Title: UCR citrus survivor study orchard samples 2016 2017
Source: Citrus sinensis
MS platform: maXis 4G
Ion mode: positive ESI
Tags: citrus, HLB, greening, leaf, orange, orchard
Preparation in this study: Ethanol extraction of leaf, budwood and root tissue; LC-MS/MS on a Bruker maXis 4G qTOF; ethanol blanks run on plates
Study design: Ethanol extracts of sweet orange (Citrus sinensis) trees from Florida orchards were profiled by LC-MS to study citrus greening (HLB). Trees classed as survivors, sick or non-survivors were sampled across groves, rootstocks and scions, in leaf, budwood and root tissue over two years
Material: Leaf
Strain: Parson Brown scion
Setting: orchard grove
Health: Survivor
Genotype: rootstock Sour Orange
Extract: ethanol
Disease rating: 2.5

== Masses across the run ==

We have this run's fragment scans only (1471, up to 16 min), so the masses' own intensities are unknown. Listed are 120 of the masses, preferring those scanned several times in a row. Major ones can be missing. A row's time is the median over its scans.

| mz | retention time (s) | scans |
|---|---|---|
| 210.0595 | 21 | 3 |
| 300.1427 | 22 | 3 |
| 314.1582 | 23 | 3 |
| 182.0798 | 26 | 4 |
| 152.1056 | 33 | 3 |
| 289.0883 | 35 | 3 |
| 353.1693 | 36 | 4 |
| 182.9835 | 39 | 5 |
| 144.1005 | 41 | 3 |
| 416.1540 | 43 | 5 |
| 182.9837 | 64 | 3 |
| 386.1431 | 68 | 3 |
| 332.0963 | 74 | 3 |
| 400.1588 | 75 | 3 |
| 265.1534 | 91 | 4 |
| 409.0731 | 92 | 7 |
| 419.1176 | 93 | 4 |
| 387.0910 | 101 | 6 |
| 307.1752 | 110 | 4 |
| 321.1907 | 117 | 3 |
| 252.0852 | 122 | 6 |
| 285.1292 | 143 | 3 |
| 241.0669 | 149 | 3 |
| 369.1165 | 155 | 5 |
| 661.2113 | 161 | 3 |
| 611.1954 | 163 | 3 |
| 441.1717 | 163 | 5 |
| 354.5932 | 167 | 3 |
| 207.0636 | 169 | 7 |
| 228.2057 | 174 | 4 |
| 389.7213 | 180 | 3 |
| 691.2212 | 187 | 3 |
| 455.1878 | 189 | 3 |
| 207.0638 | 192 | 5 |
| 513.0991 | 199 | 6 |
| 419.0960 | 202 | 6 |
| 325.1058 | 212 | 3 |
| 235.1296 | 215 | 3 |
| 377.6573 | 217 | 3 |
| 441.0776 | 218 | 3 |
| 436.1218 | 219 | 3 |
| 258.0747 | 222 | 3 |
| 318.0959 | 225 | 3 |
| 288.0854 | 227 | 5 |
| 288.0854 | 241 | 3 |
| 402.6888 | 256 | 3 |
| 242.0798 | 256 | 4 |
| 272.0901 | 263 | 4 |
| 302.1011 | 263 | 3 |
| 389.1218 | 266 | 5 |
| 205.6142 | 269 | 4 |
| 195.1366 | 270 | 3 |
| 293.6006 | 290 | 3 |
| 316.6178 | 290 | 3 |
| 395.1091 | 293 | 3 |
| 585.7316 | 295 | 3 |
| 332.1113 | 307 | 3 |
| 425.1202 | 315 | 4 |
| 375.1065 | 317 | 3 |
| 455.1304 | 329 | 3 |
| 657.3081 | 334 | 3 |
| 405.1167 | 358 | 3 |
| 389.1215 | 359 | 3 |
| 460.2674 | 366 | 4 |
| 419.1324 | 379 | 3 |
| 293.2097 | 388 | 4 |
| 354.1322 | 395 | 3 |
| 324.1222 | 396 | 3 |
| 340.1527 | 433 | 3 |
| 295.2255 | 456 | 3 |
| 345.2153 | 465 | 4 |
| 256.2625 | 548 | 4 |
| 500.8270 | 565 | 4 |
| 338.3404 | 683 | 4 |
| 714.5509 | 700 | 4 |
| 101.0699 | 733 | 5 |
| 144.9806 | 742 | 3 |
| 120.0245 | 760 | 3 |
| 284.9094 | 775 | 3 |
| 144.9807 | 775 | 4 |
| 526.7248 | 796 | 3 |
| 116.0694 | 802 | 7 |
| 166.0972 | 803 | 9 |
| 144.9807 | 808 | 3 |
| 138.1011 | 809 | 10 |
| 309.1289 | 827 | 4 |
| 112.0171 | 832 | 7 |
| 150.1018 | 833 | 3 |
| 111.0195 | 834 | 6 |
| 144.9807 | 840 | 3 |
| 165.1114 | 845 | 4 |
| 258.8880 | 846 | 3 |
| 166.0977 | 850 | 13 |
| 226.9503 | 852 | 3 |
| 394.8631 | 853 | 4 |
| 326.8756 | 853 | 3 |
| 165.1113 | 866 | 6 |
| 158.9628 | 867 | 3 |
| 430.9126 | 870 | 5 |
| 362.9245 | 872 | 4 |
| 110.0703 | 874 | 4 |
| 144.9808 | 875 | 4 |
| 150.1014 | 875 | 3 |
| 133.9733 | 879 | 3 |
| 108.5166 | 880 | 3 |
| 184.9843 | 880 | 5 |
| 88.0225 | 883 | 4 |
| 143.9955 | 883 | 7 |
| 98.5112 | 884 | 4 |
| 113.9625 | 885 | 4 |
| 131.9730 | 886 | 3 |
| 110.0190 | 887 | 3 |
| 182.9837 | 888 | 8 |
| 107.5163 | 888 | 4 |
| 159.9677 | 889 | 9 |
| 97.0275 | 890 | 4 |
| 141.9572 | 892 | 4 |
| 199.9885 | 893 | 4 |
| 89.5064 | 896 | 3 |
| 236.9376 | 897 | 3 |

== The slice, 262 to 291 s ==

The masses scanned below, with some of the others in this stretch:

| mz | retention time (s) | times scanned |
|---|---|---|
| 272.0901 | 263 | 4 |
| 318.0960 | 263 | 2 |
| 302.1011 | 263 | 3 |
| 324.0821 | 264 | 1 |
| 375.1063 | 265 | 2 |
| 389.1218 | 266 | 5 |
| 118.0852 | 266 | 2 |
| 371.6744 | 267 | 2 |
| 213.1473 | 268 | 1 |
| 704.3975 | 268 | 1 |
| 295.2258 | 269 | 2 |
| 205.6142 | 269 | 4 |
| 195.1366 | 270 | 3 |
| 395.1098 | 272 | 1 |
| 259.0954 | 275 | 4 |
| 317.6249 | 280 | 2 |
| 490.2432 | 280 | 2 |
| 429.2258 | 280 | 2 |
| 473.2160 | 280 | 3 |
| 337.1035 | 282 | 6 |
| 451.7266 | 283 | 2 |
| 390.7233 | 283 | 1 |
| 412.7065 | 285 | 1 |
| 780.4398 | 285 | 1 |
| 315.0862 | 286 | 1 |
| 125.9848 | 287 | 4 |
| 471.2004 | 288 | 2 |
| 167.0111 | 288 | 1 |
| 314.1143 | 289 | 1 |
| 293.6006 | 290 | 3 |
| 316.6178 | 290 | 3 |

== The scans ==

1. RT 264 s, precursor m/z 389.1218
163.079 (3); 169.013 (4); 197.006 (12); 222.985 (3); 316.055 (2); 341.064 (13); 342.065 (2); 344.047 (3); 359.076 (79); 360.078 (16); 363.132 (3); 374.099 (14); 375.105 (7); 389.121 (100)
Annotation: Ion formula C20H21O8+; adduct and structure open.

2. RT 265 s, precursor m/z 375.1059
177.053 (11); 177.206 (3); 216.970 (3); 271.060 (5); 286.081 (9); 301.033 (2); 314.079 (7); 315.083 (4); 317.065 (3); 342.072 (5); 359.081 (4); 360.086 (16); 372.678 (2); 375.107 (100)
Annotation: Best ion formula, uncertain: C19H19O8+.

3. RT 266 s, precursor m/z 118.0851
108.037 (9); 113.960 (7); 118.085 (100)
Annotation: Best ion formula, uncertain: C5H12NO2+. A better scan would help confirm this.

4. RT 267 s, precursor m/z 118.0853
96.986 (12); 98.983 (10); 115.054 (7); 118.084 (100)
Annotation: Best ion formula, uncertain: C5H12NO2+.

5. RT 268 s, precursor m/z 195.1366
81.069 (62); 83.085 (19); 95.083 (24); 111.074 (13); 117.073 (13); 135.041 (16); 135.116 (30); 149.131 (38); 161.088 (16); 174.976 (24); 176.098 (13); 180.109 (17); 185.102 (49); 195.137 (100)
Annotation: Likely formula C12H18O2 ([M+H]+, ion C12H19O2+).

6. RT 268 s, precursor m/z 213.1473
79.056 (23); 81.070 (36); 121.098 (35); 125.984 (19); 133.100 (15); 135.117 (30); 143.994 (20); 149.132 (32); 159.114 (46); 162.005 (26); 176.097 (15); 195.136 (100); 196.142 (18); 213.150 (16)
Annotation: Ion formula C12H21O3+; adduct and structure open.

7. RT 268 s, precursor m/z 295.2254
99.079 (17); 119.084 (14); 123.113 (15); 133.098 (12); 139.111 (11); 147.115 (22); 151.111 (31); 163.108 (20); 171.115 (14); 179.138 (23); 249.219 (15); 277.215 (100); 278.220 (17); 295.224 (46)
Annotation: Ion formula C18H31O3+; adduct and structure open.
Assigned peaks: 99.079 = C6H11O+ loss of C12H20O2 | 119.084 = C9H11+ loss of C9H20O3 | 139.111 = C9H15O+ loss of C9H16O2 | 147.115 = C11H15+ loss of C7H16O3 | 151.111 = C10H15O+ loss of C8H16O2 | 249.219 = C17H29O+ loss of CH2O2 | 277.215 = C18H29O2+ loss of H2O | 295.224 = C18H31O3+ (precursor)

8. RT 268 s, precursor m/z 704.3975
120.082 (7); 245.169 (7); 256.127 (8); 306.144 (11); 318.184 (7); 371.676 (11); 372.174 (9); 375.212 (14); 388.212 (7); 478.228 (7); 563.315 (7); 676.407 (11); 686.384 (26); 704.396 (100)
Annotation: Likely formula C34H53N7O9 ([M+H]+, ion C34H54N7O9+). A better scan would help confirm this.
Assigned peaks: 245.169 = C9H21N6O2+ | 388.212 = C11H30N7O8+ | 478.228 = C22H32N5O7+ | 686.384 = C34H52N7O8+ loss of H2O | 704.396 = C34H54N7O9+ (precursor)

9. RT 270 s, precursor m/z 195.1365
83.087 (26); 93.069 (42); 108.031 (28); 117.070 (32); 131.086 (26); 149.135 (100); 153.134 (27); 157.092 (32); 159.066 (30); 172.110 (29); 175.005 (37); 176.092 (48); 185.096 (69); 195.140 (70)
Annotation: Likely formula C12H18O2 ([M+H]+, ion C12H19O2+).

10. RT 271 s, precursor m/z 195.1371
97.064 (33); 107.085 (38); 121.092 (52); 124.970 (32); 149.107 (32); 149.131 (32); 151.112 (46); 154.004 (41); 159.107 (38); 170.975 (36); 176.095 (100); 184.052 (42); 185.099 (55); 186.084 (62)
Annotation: Likely formula C12H18O2 ([M+H]+, ion C12H19O2+).

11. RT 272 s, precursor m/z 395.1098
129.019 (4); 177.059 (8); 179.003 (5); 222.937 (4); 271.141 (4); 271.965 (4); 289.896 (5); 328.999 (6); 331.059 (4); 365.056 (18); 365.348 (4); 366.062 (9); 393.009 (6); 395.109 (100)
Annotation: Best ion formula, uncertain: C20H20NaO7+. A better scan would help confirm this.

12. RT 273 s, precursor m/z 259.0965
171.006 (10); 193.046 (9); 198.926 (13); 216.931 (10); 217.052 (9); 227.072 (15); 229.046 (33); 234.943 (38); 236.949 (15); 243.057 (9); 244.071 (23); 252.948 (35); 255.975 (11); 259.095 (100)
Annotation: Ion formula C15H15O4+; adduct and structure open. A better scan would help confirm this.

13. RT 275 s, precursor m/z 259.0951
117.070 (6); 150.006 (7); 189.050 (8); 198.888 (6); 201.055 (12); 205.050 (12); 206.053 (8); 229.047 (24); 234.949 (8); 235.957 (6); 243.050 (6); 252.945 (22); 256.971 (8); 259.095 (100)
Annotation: Ion formula C15H15O4+; adduct and structure open.

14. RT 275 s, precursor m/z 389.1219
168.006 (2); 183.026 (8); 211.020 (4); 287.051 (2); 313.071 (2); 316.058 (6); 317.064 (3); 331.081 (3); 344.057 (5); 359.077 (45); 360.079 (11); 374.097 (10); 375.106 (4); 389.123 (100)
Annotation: Ion formula C20H21O8+; adduct and structure open. A better scan would help confirm this.

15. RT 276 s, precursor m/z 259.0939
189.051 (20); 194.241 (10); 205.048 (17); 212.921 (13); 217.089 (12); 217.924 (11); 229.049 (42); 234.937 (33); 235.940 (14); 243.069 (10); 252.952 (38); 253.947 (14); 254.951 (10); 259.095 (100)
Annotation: Ion formula C15H15O4+; adduct and structure open. A better scan would help confirm this.

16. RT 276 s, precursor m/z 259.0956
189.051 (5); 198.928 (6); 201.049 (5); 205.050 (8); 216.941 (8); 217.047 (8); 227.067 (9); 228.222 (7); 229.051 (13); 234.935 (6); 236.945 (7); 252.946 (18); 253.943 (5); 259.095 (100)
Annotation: Best ion formula, uncertain: C15H15O4+.

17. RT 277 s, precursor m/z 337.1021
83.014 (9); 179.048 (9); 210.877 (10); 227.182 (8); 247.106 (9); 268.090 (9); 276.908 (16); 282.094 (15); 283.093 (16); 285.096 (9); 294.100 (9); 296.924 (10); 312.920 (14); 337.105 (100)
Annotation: Best ion formula, uncertain: C18H18NaO5+. Another ion of the same compound would help confirm this.

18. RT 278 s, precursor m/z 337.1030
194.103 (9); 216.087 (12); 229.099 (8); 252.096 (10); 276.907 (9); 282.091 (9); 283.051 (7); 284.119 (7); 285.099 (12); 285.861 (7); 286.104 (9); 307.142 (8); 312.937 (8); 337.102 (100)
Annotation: Best ion formula, uncertain: C18H18NaO5+. Another ion of the same compound would help confirm this.

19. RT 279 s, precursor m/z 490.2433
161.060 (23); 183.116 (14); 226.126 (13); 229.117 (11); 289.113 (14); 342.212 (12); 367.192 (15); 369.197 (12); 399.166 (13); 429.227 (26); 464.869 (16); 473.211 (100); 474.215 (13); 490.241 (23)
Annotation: Best ion formula, uncertain: C26H36NO8+. A better scan would help confirm this.

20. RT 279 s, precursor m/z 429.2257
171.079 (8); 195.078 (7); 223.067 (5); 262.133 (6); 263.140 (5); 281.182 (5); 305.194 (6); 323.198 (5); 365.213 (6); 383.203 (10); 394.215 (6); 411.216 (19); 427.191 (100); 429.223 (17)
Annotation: Best ion formula, uncertain: C25H33O6+. A better scan would help confirm this. Much of the strong signal is not assigned to this ion.

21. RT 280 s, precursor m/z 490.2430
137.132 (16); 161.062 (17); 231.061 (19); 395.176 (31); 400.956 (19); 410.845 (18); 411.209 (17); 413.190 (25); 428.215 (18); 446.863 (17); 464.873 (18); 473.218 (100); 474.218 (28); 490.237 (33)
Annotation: Best ion formula, uncertain: C26H36NO8+. A better scan would help confirm this.

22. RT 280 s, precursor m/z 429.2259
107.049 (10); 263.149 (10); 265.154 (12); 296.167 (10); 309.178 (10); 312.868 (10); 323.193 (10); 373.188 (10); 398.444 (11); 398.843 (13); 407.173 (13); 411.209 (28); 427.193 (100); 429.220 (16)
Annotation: Best ion formula, uncertain: C25H33O6+. A better scan would help confirm this. Much of the strong signal is not assigned to this ion.

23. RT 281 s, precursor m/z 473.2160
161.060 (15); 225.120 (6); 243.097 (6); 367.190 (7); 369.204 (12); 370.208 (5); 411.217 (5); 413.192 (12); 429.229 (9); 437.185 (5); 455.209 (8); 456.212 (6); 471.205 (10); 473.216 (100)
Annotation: Best ion formula, uncertain: C26H33O8+.

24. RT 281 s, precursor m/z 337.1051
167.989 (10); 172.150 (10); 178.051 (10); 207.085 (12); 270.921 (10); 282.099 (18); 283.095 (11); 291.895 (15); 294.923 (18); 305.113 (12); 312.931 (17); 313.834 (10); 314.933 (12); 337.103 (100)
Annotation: Best ion formula, uncertain: C18H18NaO5+. Another ion of the same compound would help confirm this.

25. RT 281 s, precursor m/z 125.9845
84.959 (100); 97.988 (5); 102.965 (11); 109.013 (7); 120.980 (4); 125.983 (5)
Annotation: Likely calcium adduct ion: CaC3H4NO2+.

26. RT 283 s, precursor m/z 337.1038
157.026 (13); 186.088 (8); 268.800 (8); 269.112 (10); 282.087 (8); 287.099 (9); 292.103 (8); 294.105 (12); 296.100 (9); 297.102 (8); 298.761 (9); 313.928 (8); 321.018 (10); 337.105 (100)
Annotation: Ion formula C18H18NaO5+; adduct and structure open. Another ion of the same compound would help confirm this.

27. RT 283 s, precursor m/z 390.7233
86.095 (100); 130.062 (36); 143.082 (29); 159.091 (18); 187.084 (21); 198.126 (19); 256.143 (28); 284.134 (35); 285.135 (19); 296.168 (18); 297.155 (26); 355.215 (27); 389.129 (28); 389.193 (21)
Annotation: Small ions: 86.095 C5H12N+. Formula: undetermined. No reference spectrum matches.

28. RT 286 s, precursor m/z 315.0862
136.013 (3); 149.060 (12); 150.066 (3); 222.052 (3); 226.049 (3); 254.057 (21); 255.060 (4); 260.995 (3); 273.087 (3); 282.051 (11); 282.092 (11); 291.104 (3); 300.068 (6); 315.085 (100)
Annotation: Best ion formula, uncertain: C17H15O6+.

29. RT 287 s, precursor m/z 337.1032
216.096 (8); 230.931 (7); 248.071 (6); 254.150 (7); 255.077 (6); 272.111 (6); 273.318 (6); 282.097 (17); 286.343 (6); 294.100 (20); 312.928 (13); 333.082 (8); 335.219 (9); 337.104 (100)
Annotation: Best ion formula, uncertain: C18H18NaO5+. Another ion of the same compound would help confirm this.

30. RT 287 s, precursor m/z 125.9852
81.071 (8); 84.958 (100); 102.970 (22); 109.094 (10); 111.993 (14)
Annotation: Likely calcium adduct ion: CaC3H4NO2+.

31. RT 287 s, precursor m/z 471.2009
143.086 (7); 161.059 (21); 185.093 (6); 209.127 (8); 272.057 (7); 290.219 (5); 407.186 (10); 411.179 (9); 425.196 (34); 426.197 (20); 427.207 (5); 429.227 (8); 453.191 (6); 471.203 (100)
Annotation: Precursor loses H2O to 453.191, CO2 to 427.207, CH2O2 to 425.196, C2H4O2 to 411.179. Formula: undetermined. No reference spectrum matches.

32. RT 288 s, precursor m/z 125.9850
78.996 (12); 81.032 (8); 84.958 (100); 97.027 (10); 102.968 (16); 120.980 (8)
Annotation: Likely calcium adduct ion: CaC3H4NO2+.

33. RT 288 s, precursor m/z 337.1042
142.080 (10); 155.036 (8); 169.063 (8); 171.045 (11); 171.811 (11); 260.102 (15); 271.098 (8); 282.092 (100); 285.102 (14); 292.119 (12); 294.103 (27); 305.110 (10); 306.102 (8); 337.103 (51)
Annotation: Best ion formula, uncertain: C18H18NaO5+. Another ion of the same compound would help confirm this. Much of the strong signal is not assigned to this ion.

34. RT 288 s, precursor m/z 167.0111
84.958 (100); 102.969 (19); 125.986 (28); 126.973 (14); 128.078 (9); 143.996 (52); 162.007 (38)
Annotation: Likely inorganic or metal-containing ion.

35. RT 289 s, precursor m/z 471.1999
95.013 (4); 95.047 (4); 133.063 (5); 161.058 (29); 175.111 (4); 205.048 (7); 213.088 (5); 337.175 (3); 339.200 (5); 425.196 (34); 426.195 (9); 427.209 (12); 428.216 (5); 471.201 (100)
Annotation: Ion formula C26H31O8+; adduct and structure open.
Assigned peaks: 95.013 = C5H3O2+ | 133.063 = C9H9O+ | 161.058 = C10H9O2+ | 175.111 = C12H15O+ | 205.048 = C11H9O4+ | 213.088 = C14H13O2+ | 337.175 = C22H25O3+ loss of C4H6O5 | 427.209 = C25H31O6+ loss of CO2 | 471.201 = C26H31O8+ (precursor)

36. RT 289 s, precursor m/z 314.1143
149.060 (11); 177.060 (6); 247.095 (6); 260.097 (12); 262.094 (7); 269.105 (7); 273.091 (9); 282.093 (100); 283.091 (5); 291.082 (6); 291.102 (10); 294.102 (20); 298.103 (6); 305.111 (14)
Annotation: Best ion formula, uncertain: C15H21ClNO4+. A better scan would help confirm this. Much of the strong signal is not assigned to this ion.

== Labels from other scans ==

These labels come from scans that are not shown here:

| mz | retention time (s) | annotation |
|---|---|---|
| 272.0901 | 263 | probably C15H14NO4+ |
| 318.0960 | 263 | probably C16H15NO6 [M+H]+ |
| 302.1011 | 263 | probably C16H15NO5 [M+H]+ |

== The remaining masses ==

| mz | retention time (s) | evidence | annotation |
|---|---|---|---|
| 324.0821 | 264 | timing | probably [M+Na]+ of the molecule that gives 302.1011 (C16H15NO5) |
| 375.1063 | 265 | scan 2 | tentatively C19H19O8+ |
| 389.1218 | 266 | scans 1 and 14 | probably C20H21O8+ |
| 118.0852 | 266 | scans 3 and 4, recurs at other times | tentatively C5H12NO2+ (perhaps background, or a peak's tail) |
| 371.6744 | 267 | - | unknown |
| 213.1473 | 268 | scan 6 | probably C12H21O3+ |
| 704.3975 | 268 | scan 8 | probably C34H53N7O9 [M+H]+ |
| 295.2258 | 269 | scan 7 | C18H31O3+ |
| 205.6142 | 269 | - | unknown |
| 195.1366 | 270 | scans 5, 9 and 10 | probably C12H18O2 [M+H]+ |
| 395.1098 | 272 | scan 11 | tentatively C20H20NaO7+ |
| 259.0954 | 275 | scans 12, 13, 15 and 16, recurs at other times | probably C15H15O4+ (perhaps background, or a peak's tail) |
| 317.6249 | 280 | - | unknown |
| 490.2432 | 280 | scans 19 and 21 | tentatively C26H36NO8+ |
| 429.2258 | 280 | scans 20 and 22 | tentatively C25H33O6+ (the spectrum may be mixed) |
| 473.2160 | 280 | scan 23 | tentatively C26H33O8+ |
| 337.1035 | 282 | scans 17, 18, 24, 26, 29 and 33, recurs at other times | tentatively C18H18NaO5+ (perhaps background, or a peak's tail) |
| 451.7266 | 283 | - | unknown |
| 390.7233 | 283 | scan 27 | unknown |
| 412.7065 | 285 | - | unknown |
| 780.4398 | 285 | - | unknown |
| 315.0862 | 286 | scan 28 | tentatively C17H15O6+ |
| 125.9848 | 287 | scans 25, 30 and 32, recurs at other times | probably a calcium adduct ion (perhaps background, or a peak's tail) |
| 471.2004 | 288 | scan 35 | C26H31O8+ |
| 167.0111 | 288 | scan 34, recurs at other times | probably an inorganic or metal-containing ion (perhaps background, or a peak's tail) |
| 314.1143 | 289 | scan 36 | tentatively C15H21ClNO4+ (the spectrum may be mixed) |
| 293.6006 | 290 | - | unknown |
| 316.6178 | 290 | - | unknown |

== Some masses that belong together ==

- At 263 s, 2 masses probably come from one molecule, C16H15NO5: 302.1011 [M+H]+ and 324.0821 [M+Na]+.